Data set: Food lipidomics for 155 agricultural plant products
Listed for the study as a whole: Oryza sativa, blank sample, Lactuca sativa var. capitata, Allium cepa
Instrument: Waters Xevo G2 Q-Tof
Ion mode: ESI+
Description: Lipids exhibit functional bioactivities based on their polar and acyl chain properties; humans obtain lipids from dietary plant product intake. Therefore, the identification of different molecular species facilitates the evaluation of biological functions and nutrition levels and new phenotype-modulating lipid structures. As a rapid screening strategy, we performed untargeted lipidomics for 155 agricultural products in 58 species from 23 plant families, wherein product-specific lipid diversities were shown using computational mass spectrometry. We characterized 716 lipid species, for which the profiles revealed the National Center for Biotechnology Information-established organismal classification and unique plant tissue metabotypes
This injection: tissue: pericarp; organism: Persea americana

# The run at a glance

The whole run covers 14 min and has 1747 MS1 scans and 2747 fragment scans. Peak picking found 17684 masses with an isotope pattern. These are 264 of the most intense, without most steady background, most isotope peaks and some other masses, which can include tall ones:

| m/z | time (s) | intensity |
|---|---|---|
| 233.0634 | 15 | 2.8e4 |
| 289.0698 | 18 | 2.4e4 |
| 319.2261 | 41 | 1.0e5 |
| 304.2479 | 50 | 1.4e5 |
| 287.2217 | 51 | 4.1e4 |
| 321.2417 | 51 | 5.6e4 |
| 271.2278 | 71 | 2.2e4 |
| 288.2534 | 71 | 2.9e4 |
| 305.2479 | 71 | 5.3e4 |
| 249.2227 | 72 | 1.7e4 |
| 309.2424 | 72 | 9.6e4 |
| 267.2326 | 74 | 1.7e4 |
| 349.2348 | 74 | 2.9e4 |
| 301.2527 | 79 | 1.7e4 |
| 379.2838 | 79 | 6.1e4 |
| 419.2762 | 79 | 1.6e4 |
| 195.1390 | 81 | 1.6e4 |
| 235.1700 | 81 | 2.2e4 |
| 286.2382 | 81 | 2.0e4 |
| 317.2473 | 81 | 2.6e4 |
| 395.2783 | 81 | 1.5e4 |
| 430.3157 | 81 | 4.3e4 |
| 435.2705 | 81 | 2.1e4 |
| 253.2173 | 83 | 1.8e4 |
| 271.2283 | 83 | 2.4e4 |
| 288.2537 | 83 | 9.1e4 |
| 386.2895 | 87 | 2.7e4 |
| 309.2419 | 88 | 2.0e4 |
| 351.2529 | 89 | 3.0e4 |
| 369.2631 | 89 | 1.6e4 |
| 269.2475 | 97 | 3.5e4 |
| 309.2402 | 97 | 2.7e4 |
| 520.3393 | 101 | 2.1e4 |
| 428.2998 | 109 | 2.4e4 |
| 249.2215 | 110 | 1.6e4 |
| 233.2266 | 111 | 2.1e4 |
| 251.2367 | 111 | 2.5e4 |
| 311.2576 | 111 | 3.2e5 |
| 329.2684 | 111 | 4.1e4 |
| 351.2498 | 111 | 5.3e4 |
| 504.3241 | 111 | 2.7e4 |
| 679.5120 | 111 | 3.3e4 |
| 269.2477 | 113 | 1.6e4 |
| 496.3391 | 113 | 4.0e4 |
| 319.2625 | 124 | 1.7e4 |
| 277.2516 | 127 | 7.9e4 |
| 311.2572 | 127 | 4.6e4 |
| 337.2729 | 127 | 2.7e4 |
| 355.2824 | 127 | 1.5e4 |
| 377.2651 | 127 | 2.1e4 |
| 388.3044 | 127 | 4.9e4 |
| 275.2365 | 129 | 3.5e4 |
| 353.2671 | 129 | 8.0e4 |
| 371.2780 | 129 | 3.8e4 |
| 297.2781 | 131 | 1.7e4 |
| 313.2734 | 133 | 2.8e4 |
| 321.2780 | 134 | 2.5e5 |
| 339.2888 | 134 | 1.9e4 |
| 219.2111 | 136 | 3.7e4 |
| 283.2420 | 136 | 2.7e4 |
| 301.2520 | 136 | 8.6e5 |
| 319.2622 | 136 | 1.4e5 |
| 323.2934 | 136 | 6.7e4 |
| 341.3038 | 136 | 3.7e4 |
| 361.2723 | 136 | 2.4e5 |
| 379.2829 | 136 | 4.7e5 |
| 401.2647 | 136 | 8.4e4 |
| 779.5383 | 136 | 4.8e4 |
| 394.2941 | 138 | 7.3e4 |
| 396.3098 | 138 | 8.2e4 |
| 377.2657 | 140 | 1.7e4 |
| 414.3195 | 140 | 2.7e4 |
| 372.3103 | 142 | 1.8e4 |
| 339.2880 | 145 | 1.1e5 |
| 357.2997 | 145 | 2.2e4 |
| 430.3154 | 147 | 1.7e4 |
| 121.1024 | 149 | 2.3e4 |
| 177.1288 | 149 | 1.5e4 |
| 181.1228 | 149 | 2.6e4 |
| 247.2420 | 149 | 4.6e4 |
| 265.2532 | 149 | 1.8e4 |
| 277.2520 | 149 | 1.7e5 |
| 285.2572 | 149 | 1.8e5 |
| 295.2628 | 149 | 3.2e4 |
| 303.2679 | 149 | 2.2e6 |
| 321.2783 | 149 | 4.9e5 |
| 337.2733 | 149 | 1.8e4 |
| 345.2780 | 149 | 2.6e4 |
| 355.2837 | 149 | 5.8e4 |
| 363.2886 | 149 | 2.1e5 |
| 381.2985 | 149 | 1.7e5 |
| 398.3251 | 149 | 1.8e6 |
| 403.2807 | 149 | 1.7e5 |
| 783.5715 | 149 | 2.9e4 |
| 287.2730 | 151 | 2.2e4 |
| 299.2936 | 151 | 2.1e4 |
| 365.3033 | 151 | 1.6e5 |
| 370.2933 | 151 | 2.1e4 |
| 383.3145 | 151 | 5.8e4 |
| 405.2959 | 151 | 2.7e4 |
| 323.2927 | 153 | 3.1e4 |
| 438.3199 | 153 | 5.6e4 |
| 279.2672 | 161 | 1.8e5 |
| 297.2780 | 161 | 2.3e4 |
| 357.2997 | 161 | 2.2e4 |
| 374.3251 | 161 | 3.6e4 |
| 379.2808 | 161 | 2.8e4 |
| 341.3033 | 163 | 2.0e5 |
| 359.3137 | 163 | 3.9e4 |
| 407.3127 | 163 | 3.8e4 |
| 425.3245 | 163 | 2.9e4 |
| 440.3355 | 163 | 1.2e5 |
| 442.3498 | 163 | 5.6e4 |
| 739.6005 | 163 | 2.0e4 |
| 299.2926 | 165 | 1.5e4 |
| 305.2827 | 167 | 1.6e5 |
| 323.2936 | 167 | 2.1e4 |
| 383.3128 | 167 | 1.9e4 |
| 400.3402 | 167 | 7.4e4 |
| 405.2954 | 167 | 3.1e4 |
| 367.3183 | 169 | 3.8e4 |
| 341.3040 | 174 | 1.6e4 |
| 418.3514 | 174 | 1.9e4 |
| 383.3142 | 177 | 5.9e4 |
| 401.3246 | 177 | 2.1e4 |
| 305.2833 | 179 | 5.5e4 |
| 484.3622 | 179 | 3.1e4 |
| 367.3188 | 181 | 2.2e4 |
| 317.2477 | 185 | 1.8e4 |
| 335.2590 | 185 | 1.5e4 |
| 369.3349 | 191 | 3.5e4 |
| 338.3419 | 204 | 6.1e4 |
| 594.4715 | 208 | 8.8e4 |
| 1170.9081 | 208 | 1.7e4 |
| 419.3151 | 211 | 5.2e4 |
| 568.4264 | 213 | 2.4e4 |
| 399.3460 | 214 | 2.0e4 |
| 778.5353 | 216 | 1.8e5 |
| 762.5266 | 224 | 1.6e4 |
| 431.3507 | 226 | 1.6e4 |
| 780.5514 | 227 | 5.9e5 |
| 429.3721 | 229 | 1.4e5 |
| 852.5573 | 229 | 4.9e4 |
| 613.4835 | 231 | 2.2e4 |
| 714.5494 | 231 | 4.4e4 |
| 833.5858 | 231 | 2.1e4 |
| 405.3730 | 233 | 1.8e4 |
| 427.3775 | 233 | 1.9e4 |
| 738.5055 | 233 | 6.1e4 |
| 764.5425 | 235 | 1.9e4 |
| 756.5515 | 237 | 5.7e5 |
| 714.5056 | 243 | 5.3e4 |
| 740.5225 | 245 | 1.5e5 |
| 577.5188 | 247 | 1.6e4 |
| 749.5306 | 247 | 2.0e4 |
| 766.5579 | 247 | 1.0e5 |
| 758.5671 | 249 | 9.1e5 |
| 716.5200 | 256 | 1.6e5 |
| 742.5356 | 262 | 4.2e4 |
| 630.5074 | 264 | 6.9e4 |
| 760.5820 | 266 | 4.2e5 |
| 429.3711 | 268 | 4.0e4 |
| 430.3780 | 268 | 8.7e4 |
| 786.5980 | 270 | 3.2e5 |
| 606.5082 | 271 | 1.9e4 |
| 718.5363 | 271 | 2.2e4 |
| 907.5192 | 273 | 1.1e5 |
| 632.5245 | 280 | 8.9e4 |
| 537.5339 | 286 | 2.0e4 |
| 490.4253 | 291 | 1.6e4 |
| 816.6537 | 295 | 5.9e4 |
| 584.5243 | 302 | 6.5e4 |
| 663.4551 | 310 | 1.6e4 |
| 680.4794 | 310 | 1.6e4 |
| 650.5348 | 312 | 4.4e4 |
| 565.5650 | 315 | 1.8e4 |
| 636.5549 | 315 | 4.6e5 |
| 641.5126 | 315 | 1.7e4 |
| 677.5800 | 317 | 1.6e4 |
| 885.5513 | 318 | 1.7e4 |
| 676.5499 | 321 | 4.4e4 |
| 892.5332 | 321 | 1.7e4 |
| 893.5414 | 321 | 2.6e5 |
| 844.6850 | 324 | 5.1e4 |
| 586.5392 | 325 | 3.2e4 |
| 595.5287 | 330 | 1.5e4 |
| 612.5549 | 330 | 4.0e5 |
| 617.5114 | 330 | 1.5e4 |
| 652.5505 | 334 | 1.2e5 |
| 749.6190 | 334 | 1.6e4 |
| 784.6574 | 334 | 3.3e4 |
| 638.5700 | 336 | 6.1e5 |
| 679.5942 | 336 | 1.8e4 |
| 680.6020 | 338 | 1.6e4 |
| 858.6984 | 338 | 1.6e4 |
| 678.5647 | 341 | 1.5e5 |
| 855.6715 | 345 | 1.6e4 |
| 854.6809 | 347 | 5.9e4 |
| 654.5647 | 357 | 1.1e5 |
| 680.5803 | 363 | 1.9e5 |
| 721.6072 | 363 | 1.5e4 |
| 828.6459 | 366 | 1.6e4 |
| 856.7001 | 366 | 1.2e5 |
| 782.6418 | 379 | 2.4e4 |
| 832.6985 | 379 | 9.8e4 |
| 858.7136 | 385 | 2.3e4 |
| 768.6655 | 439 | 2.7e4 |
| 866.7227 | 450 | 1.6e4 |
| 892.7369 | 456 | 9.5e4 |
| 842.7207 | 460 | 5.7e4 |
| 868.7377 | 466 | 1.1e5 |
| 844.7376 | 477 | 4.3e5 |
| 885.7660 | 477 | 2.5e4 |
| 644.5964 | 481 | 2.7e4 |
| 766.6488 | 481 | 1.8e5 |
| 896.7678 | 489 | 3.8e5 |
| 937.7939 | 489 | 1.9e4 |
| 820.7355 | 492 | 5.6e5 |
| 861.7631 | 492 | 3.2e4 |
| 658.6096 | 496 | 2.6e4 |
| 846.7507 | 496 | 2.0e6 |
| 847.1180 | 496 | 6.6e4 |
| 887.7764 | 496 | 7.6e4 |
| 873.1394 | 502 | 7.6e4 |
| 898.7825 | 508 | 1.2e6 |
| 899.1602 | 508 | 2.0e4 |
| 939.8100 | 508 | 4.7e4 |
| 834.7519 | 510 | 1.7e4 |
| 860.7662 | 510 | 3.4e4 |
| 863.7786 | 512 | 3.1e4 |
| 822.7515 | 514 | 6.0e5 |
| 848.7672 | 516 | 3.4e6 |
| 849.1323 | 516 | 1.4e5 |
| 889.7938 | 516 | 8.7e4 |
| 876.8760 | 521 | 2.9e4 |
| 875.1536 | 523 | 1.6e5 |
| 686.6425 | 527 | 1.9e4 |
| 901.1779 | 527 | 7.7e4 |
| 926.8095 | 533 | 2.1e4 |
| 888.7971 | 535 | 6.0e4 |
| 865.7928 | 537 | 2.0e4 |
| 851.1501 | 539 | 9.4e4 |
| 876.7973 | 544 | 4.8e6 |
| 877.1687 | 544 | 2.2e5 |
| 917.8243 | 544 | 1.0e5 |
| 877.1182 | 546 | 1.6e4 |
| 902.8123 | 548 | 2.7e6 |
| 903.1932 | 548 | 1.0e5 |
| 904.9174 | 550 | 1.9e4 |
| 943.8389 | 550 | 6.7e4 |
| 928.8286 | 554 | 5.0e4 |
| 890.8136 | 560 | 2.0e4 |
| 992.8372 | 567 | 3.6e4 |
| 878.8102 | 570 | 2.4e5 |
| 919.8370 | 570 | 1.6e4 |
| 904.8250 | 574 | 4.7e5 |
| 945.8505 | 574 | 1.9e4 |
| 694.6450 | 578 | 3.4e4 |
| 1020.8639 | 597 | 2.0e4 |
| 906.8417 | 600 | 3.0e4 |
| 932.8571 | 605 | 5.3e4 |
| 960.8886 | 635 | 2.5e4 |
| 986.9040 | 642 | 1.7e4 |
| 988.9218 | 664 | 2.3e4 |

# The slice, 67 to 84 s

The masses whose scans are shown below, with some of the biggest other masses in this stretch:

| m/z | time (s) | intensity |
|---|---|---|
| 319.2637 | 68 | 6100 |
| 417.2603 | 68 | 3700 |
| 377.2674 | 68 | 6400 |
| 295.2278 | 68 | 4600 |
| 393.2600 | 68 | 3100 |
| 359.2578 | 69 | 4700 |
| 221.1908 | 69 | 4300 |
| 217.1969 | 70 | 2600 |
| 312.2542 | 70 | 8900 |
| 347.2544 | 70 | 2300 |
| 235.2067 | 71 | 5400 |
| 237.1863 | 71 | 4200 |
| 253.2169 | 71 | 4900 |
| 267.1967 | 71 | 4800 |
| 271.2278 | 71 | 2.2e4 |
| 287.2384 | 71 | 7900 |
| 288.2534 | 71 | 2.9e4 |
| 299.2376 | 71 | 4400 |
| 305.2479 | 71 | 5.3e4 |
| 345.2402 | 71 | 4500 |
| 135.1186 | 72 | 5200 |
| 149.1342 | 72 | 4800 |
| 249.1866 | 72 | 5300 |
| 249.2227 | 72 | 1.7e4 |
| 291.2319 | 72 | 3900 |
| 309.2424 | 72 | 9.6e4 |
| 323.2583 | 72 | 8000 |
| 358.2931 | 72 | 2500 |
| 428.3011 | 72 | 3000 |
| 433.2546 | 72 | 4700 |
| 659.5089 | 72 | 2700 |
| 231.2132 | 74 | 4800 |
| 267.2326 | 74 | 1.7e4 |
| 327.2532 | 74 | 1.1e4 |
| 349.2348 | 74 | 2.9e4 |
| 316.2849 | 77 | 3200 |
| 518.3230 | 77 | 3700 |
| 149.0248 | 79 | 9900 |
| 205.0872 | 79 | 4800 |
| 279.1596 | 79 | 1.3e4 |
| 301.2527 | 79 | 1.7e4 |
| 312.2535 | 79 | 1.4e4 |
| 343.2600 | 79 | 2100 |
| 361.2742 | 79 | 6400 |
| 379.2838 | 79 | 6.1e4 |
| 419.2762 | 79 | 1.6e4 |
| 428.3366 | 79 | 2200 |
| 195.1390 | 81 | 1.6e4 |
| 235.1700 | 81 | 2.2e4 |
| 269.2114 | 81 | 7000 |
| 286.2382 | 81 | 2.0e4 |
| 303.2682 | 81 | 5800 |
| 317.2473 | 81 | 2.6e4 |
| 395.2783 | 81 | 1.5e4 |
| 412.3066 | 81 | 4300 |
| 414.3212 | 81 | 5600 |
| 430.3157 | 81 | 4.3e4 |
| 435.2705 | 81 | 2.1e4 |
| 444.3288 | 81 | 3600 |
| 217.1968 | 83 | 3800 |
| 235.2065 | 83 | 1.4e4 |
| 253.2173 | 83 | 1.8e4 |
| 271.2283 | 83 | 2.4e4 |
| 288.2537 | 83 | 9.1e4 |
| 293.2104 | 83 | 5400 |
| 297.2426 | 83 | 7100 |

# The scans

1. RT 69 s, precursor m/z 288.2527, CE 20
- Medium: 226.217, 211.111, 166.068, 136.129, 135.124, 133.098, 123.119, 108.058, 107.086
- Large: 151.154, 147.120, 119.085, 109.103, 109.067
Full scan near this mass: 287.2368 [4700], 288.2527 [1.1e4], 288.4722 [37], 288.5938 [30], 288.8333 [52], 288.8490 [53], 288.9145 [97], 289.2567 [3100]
Tentative composition C16H34NO3+. Some main peaks are unassigned, so the spectrum may be mixed.

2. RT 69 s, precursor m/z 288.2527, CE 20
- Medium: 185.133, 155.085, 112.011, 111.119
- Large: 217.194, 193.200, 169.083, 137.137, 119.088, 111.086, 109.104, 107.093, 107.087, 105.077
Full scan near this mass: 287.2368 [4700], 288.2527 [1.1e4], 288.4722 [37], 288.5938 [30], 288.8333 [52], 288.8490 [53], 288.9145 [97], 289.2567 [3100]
Tentative composition C16H34NO3+. Some main peaks are unassigned, so the spectrum may be mixed.

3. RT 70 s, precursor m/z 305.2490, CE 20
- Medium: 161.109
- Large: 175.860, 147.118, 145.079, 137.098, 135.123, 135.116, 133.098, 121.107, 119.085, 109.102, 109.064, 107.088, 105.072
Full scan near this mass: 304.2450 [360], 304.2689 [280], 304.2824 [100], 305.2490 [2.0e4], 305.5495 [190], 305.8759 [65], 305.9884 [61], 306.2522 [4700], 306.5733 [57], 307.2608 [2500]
By mass alone: 119.085 C9H11+, 109.102 C8H13+.

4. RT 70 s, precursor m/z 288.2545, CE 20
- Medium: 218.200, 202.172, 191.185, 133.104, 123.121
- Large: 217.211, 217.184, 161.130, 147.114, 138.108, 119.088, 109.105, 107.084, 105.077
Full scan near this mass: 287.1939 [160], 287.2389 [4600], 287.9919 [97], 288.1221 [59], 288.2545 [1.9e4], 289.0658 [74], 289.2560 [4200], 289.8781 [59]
Tentative composition C16H34NO3+. The call may need more than this one scan. Some main peaks are unassigned, so the spectrum may be mixed.

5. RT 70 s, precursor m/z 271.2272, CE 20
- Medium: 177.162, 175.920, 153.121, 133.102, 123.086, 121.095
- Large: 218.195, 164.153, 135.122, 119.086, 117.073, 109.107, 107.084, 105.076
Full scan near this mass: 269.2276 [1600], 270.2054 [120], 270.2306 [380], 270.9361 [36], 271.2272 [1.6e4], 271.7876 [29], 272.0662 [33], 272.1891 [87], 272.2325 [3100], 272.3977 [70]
Unknown.

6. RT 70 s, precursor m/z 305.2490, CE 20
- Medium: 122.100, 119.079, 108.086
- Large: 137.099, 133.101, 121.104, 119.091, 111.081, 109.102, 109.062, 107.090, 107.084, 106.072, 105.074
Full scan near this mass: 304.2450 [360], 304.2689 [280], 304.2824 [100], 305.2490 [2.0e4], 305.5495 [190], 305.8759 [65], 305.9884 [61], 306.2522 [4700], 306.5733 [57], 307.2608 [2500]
By mass alone: 111.081 C7H11O+, 109.102 C8H13+.

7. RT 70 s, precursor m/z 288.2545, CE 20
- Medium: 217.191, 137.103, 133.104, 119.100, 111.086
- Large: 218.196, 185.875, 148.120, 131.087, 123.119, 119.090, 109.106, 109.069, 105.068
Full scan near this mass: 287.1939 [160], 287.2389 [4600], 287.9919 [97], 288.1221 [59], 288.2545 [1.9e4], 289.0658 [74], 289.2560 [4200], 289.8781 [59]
Unknown.

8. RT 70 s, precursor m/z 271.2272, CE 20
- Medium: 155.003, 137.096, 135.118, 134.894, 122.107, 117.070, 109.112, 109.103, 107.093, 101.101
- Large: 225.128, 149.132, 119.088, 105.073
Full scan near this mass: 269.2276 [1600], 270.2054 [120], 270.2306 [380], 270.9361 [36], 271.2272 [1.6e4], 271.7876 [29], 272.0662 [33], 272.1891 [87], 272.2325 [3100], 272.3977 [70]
Tentative composition C16H31O3+. The call may need more than this one scan. Some main peaks are unassigned, so the spectrum may be mixed.

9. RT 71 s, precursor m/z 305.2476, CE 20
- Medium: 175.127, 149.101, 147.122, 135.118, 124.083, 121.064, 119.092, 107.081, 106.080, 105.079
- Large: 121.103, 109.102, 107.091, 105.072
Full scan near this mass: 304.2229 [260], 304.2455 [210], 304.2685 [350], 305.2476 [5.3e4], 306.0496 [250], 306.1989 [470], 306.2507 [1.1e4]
Tentative composition C20H33O2+. A better scan would help confirm this. Some main peaks are unassigned, so the spectrum may be mixed.

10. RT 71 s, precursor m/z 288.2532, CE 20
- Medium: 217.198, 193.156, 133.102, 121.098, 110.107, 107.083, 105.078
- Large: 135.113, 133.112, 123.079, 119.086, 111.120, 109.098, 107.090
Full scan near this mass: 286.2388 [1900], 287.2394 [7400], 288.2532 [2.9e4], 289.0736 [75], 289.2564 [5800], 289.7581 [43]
Tentative composition C16H34NO3+. The call may need more than this one scan. Some main peaks are unassigned, so the spectrum may be mixed.

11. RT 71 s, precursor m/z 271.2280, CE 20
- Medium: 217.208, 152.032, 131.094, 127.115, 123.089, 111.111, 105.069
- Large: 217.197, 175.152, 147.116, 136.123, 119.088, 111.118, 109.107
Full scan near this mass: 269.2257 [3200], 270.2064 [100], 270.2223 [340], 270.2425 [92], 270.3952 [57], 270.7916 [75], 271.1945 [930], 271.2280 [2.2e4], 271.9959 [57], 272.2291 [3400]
Tentative composition C16H31O3+. The call may need more than this one scan. Some main peaks are unassigned, so the spectrum may be mixed.

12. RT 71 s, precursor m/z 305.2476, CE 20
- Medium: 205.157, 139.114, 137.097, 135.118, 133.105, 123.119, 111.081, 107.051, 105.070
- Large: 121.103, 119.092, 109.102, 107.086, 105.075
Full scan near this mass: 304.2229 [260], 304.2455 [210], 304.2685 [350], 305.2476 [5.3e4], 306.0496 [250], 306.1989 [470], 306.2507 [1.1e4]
By mass alone: 135.118 C10H15+, 111.081 C7H11O+, 107.086 C8H11+, 105.070 C8H9+.

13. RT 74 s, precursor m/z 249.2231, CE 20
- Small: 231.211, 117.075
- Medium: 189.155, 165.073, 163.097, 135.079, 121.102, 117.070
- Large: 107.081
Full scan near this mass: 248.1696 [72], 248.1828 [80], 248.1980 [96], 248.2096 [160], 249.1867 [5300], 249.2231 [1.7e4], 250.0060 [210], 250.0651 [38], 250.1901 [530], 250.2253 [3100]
By mass alone: 121.102 C9H13+.

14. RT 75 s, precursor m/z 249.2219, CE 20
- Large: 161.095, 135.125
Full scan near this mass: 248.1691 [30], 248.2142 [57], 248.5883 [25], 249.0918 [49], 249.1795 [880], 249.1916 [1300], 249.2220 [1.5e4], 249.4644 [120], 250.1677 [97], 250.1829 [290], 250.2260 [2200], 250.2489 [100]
Tentative composition C17H29O+. A better scan would help confirm this. Some main peaks are unassigned, so the spectrum may be mixed.

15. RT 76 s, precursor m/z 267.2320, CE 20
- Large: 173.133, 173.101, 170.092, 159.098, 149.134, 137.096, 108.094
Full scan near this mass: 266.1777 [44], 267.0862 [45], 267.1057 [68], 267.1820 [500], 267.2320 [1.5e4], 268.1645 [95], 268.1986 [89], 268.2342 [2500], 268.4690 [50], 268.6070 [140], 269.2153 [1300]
Tentative composition C17H31O2+. A better scan would help confirm this. Some main peaks are unassigned, so the spectrum may be mixed.

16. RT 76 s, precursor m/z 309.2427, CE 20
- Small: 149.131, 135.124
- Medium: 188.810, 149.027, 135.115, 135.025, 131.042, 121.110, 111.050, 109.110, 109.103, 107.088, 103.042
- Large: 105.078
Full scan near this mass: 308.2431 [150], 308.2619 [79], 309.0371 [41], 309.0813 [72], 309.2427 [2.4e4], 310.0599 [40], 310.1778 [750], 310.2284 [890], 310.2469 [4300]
Tentative composition C19H33O3+. A better scan would help confirm this. Some main peaks are unassigned, so the spectrum may be mixed.

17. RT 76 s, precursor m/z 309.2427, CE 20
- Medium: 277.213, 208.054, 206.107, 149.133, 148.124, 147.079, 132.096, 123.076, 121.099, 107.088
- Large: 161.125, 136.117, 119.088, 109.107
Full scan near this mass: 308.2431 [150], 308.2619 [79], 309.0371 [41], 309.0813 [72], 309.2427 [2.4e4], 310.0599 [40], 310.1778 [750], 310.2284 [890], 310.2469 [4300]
Tentative composition C19H33O3+. A better scan would help confirm this. Some main peaks are unassigned, so the spectrum may be mixed.

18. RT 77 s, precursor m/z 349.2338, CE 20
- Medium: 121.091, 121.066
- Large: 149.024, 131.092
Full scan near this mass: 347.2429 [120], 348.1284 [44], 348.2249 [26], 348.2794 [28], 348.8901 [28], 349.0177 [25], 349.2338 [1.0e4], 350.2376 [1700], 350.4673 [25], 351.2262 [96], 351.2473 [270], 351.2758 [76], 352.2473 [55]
Ion formula C19H34NaO4+; adduct and structure open. Another ion of the same compound would help confirm this. Some main peaks are unassigned, so the spectrum may be mixed.

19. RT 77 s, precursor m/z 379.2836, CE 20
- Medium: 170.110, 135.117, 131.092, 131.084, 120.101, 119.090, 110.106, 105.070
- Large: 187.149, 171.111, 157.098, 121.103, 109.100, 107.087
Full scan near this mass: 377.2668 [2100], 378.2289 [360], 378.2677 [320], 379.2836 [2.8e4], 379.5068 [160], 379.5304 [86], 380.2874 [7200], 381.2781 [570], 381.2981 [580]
Tentative composition C23H39O4+. Some main peaks are unassigned, so the spectrum may be mixed.

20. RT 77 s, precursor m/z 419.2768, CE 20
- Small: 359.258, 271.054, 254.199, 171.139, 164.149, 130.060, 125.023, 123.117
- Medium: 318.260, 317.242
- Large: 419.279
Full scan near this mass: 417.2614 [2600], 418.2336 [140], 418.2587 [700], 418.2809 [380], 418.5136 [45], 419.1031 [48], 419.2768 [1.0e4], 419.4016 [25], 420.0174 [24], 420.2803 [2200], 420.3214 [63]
Losses from the precursor: C2H4O2 to 359.258. By mass alone: 171.139 C10H19O2+, 123.117 C9H15+.

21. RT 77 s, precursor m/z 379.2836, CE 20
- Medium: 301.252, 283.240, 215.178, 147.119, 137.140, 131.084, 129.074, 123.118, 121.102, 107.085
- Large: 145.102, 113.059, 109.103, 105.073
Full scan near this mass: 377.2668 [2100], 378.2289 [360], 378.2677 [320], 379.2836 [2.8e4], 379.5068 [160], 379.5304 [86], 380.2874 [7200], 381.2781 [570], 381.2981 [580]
Tentative composition C23H39O4+. Some main peaks are unassigned, so the spectrum may be mixed.

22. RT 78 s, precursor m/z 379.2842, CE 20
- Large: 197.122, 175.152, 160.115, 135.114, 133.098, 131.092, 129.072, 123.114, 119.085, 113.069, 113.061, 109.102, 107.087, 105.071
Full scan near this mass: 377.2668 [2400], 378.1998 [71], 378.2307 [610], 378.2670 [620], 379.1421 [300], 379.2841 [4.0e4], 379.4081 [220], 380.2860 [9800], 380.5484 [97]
Tentative composition C23H39O4+. Some main peaks are unassigned, so the spectrum may be mixed.

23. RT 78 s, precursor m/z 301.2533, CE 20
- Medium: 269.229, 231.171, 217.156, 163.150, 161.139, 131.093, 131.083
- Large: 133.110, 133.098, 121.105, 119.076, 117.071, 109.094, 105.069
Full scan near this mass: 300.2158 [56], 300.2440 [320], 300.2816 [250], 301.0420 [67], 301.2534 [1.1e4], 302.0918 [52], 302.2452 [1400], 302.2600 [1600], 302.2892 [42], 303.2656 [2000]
Elutes with scan 21, which has this ion among its fragments, so it may be a piece formed before the scan. Without that clue: Tentative composition C21H33O+. A better scan would help confirm this. Some main peaks are unassigned, so the spectrum may be mixed.

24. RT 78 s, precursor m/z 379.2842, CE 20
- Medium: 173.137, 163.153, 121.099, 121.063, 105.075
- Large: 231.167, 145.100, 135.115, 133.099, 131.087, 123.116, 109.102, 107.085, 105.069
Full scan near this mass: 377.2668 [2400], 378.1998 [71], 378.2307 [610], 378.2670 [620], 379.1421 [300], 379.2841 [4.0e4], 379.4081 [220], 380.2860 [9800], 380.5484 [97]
Tentative composition C23H39O4+. A better scan would help confirm this.

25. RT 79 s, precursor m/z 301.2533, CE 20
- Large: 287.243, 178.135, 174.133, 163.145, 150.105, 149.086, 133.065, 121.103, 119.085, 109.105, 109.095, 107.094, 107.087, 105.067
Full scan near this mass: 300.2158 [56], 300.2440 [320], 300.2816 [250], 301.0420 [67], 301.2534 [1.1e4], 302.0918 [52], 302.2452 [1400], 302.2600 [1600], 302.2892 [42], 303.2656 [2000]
Appears at about the same time as scan 21, whose fragments include this mass, so it may be a piece formed before the scan. Without that clue: Tentative composition C21H33O+. A better scan would help confirm this. Some main peaks are unassigned, so the spectrum may be mixed.

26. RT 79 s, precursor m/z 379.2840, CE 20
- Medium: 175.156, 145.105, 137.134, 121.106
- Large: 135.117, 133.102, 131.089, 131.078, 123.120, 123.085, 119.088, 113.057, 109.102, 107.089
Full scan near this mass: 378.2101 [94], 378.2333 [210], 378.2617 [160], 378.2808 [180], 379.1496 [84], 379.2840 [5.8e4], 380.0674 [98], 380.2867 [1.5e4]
Tentative composition C23H39O4+. A better scan would help confirm this. Some main peaks are unassigned, so the spectrum may be mixed.

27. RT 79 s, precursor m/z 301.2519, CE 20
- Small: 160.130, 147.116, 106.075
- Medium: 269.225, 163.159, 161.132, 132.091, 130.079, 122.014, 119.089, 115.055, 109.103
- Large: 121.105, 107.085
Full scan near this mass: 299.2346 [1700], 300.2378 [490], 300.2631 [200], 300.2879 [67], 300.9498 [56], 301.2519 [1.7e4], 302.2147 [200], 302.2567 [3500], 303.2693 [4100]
Comes out with scan 21, which has this ion among its fragments, so it may be a piece formed before the scan. Going by this scan only: Tentative composition C21H33O+. Confidence 0.87.
Fragment ions:
- 269.225 C20H29+
- 161.132 C12H17+
- 147.116 C11H15+
- 130.079 C10H10+•
- 115.055 C9H7+
- 107.085 C8H11+
Candidates for C21H32O [M+H]+, with the chance of each:
- 5alpha-Pregn-2-en-20-one, CC(=O)C1CCC2C3CCC4CC=CCC4(C)C3CCC12C (18%)
- C=CC1CCC2C3CC=C4CC(O)CCC4(C)C3CCC12C (4%)
- not listed (78%)

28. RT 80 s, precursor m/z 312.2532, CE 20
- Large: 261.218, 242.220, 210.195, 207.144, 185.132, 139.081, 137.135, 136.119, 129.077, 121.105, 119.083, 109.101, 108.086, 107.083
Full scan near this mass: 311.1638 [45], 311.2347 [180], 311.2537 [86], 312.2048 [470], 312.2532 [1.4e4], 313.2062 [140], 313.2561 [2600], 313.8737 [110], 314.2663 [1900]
By mass alone: 109.101 C8H13+.

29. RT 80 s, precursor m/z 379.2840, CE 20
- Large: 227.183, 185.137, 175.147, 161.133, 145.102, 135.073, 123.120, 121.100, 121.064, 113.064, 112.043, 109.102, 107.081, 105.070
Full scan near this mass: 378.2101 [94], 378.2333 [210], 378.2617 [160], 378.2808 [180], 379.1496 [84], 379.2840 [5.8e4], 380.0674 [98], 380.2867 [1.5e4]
Tentative composition C23H39O4+. Some main peaks are unassigned, so the spectrum may be mixed.

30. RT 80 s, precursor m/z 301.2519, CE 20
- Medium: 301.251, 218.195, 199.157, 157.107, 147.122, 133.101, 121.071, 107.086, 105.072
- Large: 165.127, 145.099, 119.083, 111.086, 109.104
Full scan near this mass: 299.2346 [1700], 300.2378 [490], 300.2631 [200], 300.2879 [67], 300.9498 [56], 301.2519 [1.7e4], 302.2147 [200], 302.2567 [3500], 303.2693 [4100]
Appears at about the same time as scan 21, whose fragments include this mass, so it may be a piece broken off in the ion source. From this scan alone: Tentative composition C21H33O+. Some main peaks are unassigned, so the spectrum may be mixed.

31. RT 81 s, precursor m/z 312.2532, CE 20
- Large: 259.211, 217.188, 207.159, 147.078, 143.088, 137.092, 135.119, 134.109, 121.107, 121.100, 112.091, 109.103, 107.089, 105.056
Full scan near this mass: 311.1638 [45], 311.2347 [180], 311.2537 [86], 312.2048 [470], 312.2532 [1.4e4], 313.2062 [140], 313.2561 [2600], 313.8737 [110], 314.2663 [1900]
Tentative composition C18H34NO3+. Some main peaks are unassigned, so the spectrum may be mixed.

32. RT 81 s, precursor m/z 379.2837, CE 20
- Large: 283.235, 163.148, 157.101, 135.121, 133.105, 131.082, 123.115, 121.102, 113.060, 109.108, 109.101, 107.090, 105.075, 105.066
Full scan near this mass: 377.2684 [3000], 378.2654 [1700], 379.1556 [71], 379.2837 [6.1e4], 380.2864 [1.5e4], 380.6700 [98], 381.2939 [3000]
Tentative composition C23H39O4+. Some main peaks are unassigned, so the spectrum may be mixed.

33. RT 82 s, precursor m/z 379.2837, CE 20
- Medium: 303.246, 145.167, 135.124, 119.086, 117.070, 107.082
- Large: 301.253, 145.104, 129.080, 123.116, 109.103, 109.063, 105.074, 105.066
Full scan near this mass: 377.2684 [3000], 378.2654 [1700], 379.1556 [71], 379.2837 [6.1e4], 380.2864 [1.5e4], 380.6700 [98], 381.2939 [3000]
Tentative composition C23H39O4+. Some main peaks are unassigned, so the spectrum may be mixed.

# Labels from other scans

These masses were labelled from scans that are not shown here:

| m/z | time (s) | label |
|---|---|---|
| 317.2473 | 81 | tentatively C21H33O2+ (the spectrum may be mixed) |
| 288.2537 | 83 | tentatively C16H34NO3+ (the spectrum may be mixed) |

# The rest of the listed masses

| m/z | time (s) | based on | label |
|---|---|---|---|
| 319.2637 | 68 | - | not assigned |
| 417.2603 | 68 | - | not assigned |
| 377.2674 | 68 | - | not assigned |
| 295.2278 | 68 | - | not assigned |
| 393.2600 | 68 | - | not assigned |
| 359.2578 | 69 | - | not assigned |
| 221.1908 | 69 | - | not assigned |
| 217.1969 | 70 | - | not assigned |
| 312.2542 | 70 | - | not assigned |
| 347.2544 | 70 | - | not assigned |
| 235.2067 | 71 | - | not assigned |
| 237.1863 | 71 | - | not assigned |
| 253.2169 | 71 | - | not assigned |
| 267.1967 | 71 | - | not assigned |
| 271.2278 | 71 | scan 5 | not assigned |
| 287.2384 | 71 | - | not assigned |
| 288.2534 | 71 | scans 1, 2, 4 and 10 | tentatively C16H34NO3+ (the spectrum may be mixed) |
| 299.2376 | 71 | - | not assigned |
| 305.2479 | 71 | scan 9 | tentatively C20H33O2+ (the spectrum may be mixed) |
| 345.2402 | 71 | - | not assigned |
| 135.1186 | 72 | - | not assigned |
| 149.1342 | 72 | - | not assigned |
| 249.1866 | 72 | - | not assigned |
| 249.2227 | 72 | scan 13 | not assigned |
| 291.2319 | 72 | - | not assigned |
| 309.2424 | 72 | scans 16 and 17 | tentatively C19H33O3+ (the spectrum may be mixed) |
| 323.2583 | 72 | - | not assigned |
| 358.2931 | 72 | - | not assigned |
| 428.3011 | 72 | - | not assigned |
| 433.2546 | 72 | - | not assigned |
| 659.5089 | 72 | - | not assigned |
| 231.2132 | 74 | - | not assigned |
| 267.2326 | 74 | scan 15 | tentatively C17H31O2+ (the spectrum may be mixed) |
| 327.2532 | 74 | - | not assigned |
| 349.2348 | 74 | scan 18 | probably C19H34NaO4+ (the spectrum may be mixed) |
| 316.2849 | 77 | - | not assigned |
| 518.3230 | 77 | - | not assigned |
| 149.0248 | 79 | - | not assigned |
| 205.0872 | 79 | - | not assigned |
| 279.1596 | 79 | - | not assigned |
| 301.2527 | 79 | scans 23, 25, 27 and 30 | tentatively C21H33O+ (the spectrum may be mixed) |
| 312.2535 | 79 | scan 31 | tentatively C18H34NO3+ (the spectrum may be mixed) |
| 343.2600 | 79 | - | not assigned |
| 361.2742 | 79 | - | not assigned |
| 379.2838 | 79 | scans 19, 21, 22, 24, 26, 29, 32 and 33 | tentatively C23H39O4+ (the spectrum may be mixed) |
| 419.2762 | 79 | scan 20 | not assigned |
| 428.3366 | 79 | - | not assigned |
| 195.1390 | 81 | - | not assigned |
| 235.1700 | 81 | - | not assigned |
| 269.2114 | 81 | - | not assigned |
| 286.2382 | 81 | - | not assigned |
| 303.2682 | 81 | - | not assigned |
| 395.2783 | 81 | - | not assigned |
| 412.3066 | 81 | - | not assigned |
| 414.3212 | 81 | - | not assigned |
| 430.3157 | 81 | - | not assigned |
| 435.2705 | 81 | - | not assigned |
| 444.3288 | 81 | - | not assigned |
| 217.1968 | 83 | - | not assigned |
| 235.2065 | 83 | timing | probably [M+H-2H2O]+ of the molecule that gives 288.2537 (tentatively C16H30O3) |
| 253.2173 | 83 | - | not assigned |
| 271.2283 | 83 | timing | probably [M+H]+ of the molecule that gives 288.2537 (tentatively C16H30O3) |
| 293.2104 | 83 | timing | probably [M+Na]+ of the molecule that gives 288.2537 (tentatively C16H30O3) |
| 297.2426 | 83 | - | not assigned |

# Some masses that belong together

- At 83 s, 4 masses probably come from one molecule, C16H30O3: 288.2537 [M+NH4]+, 271.2283 [M+H]+, 293.2104 [M+Na]+ and 235.2065 [M+H-2H2O]+.